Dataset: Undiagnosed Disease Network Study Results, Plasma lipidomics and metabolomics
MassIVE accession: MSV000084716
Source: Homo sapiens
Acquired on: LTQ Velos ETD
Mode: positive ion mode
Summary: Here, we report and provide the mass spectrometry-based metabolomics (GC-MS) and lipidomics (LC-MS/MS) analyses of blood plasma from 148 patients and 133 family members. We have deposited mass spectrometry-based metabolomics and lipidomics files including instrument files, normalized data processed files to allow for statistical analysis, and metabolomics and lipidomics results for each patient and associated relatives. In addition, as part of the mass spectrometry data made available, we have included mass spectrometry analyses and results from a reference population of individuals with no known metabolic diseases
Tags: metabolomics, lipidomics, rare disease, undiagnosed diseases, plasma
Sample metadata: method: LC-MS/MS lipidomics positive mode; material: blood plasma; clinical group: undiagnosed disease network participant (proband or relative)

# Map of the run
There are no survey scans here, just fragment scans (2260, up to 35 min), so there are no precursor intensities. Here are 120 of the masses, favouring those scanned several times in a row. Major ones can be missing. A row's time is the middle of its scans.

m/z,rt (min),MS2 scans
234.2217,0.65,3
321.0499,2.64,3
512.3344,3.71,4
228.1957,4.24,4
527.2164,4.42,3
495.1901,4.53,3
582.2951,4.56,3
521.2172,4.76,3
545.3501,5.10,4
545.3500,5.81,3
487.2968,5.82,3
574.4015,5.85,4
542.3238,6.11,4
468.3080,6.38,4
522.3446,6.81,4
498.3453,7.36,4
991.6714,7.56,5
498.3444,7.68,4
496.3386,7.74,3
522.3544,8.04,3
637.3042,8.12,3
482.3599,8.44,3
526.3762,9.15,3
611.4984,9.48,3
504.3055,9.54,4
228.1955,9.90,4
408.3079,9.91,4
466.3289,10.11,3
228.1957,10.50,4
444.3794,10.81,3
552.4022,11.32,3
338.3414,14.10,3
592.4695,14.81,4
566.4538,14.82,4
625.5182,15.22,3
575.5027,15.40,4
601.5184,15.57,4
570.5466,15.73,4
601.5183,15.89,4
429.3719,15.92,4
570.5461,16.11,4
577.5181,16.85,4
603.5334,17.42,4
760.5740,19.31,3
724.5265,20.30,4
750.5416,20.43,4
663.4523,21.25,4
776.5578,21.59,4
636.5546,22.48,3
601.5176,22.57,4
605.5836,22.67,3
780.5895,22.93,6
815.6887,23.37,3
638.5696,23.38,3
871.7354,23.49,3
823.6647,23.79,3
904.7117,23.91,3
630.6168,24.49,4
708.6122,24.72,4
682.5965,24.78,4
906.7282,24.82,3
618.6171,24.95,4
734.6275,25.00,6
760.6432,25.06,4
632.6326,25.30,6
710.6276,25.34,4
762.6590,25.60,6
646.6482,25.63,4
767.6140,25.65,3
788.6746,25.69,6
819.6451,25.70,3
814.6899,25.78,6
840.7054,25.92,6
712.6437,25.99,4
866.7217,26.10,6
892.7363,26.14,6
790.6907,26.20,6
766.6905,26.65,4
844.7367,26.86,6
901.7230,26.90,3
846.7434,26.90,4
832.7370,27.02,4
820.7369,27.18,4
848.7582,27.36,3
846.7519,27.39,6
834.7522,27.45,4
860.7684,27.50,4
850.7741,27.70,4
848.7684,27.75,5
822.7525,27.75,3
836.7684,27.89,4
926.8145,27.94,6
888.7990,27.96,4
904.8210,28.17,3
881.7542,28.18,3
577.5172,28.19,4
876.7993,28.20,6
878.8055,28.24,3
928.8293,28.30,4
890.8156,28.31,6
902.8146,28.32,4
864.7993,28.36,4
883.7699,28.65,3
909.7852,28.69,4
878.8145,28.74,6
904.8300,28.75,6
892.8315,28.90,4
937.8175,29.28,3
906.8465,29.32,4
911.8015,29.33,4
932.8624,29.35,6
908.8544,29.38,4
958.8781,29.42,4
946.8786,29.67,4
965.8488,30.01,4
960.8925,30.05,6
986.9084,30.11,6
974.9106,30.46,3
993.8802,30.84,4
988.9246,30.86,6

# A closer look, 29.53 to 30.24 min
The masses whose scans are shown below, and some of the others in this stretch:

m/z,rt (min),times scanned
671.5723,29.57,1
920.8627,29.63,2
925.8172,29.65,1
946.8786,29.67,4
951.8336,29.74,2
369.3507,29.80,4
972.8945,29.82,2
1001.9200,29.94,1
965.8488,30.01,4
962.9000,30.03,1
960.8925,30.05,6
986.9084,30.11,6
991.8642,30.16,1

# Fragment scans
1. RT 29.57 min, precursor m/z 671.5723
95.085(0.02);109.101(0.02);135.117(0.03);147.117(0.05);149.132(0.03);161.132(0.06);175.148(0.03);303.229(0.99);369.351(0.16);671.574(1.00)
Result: C45H76O2, [M+Na]+: CE 18:2 or an isomer (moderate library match). (cholesteryl ester)

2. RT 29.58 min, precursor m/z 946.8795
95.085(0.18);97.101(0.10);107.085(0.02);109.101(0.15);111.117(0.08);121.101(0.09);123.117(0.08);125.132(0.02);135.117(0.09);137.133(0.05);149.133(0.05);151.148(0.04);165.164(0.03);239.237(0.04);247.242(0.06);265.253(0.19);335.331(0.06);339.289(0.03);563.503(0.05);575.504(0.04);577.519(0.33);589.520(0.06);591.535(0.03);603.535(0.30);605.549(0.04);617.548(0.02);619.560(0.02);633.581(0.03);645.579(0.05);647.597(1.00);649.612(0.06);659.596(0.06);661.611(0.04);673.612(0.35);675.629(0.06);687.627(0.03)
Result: Lipid: TG 57:2 (C60H112O6, [M+NH4]+).

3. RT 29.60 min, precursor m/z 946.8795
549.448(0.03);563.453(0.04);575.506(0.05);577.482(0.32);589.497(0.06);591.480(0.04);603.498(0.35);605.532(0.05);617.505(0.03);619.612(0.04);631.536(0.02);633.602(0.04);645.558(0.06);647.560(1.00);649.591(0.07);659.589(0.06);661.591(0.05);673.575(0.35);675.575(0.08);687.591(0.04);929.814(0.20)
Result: Best ion formula, uncertain: C60H116NO6+.

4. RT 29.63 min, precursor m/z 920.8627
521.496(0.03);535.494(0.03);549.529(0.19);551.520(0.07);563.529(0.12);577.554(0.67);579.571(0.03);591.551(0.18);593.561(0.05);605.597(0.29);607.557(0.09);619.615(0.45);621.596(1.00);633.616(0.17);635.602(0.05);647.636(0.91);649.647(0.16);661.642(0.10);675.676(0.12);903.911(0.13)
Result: The ion is C58H114NO6+.

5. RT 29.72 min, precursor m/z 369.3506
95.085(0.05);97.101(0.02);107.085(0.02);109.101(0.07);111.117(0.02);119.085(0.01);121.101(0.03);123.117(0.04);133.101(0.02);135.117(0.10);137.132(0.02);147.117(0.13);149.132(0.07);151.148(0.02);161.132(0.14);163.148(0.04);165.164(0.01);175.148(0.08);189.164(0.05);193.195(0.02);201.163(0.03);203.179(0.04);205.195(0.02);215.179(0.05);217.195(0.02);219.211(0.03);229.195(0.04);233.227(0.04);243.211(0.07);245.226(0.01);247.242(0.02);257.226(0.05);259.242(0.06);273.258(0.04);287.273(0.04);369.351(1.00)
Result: The ion is C27H45+. Class: Steroids and steroid derivatives.

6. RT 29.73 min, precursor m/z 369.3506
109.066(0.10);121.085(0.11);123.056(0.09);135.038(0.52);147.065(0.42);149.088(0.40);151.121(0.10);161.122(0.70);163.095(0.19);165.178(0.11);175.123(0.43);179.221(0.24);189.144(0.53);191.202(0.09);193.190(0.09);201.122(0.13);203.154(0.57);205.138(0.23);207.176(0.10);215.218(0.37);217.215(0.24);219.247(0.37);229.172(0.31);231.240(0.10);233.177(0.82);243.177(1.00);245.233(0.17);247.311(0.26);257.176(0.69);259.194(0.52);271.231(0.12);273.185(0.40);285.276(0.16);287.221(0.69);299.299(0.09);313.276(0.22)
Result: The ion is C27H45+. This scan alone may not settle the call. Some main peaks are unassigned, so the spectrum may be mixed.

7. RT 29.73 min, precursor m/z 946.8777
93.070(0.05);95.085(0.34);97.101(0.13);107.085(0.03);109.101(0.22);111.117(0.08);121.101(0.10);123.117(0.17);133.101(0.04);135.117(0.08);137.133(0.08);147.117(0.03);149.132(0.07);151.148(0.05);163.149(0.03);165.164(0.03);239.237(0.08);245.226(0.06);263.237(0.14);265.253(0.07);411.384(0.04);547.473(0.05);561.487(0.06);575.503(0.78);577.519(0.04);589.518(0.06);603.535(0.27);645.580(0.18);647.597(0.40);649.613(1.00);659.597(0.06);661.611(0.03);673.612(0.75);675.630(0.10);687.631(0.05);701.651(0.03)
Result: [M+NH4]+ of TG 57:2, C60H112O6 (rule-based lipid annotation).

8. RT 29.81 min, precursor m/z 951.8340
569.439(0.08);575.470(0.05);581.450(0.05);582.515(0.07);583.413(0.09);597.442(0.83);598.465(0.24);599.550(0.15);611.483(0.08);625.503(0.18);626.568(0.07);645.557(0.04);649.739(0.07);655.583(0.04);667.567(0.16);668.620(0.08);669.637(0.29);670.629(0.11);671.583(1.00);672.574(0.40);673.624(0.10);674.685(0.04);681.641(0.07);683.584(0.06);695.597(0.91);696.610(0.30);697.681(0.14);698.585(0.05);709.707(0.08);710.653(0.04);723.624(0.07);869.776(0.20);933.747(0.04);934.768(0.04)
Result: This mass peaks at the same time as that of scan 2, and together they fit one molecule, C60H112O6, as [M+NH4]+ there and [M+Na]+ here. So this ion is probably C60H112NaO6+.

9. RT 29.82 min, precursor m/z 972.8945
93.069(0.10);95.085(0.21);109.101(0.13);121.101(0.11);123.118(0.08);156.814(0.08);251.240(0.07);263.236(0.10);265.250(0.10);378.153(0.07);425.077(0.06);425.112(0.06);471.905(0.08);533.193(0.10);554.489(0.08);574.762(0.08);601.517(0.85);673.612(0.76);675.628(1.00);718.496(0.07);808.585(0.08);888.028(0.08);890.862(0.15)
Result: Peaks explained: 675.628 C44H83O4+, 673.612 C44H81O4+, 601.517 C39H69O4+, 95.085 C7H11+. triacylglycerol; TG 59:3; C62H114O6; [M+NH4]+.

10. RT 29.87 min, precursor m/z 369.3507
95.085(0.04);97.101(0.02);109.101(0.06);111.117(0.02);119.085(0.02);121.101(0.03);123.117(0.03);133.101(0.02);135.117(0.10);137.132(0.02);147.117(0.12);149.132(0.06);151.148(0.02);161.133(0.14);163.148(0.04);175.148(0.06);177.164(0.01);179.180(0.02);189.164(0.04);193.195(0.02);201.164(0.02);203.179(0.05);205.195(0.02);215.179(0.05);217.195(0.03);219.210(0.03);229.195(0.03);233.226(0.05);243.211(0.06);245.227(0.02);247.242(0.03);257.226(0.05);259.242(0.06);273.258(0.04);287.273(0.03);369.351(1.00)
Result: The ion is C27H45+. Class: Steroids and steroid derivatives.

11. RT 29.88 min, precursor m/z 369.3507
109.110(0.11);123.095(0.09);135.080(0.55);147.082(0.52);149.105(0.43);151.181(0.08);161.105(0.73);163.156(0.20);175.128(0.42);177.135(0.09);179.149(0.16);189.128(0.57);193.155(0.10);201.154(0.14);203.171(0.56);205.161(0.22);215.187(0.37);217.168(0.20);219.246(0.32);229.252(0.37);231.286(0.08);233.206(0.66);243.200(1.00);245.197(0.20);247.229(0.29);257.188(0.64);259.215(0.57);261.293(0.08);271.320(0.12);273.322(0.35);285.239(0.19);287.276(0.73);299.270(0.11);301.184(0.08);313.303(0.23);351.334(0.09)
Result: The ion is C27H45+. This scan alone may not settle the call. Some main peaks are unassigned, so the spectrum may be mixed.

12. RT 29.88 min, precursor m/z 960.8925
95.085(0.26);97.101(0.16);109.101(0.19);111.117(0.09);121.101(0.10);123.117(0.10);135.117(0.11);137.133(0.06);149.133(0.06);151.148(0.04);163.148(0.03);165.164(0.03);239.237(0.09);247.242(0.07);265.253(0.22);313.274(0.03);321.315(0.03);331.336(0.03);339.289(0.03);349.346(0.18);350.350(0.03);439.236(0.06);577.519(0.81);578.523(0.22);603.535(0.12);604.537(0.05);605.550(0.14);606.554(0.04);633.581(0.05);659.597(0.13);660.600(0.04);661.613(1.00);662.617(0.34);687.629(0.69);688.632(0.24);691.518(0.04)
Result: triacylglycerol; TG 58:2; C61H114O6; [M+NH4]+.

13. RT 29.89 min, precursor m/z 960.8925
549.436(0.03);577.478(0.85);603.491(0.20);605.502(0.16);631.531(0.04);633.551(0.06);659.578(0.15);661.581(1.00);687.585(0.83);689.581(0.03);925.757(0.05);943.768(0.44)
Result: The ion is C61H118NO6+. This scan alone may not settle the call.

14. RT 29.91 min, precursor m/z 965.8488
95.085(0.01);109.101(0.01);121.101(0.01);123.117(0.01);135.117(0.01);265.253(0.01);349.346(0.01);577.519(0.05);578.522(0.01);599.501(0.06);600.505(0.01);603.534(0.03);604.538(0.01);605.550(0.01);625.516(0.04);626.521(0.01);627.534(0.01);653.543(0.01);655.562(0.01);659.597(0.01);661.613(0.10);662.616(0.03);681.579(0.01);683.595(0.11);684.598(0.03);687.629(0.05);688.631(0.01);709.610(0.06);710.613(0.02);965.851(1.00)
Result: Comes out with scan 12, and the two masses fit one molecule, C61H114O6, as [M+NH4]+ there and [M+Na]+ here. The ion is then C61H114NaO6+.

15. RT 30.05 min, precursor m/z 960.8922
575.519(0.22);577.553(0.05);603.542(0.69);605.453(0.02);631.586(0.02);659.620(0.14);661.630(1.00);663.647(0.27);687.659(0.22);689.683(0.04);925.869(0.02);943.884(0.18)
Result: Fragment formulas: 659.620 C40H83O6+, 577.553 C38H73O3+. The ion is C61H118NO6+.

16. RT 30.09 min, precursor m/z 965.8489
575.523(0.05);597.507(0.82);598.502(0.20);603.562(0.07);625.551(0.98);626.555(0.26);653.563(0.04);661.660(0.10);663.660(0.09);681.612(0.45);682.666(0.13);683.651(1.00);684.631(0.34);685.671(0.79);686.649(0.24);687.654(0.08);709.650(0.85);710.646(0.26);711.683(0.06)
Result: This mass peaks at the same time as that of scan 12, and together they fit one molecule, C61H114O6, as [M+NH4]+ there and [M+Na]+ here. Going by this scan only: Best ion formula, uncertain: C63H113O6+. This scan alone may not settle the call.

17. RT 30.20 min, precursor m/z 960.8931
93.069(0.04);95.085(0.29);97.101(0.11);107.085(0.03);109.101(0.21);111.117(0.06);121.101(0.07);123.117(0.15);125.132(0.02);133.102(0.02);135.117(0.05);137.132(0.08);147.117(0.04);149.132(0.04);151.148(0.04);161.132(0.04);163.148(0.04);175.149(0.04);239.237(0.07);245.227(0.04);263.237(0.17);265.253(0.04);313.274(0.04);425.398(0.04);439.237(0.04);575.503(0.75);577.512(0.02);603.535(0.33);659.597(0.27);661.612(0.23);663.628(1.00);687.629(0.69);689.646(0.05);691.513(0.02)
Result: Fragment formulas: 687.629 C45H83O4+, 663.628 C43H83O4+, 659.597 C43H79O4+, 603.535 C39H71O4+, 575.503 C37H67O4+, 95.085 C7H11+. triacylglycerol; TG 58:2; C61H114O6; [M+NH4]+.

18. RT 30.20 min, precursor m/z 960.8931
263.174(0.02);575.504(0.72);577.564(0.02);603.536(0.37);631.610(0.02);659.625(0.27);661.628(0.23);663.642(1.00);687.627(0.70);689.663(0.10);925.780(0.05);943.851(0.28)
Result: Fragment formulas: 687.627 C45H83O4+, 603.536 C39H71O4+, 575.504 C37H67O4+. The ion is C61H118NO6+. Class: Glycerolipids.

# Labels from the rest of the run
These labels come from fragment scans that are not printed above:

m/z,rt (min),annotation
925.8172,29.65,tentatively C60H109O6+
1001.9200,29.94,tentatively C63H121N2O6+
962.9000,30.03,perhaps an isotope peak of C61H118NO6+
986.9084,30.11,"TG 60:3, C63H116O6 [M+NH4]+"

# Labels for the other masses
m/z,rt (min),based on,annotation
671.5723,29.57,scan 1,"tentatively CE 18:2 or an isomer, C45H76O2 [M+Na]+"
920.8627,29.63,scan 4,probably C58H114NO6+
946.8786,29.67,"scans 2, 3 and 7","TG 57:2, C60H112O6 [M+NH4]+"
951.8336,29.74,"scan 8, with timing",probably [M+Na]+ of the molecule that gives 946.8786 (TG 57:2)
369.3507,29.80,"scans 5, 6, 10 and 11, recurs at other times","C27H45+ (perhaps background, or a peak's tail)"
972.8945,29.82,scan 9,"TG 59:3, C62H114O6 [M+NH4]+"
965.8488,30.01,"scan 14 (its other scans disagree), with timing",probably [M+Na]+ of the molecule that gives 960.8925 (TG 58:2)
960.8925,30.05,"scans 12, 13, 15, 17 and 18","TG 58:2, C61H114O6 [M+NH4]+"
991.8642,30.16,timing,probably [M+Na]+ of the molecule that gives 986.9084 (TG 60:3)

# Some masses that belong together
- At 29.67 min, 2 masses probably come from one molecule, TG 57:2 (C60H112O6): 946.8786 [M+NH4]+ and 951.8336 [M+Na]+.
- At 30.05 min, 2 masses probably come from one molecule, TG 58:2 (C61H114O6): 960.8925 [M+NH4]+ and 965.8488 [M+Na]+.
- At 30.11 min, 2 masses probably come from one molecule, TG 60:3 (C63H116O6): 986.9084 [M+NH4]+ and 991.8642 [M+Na]+.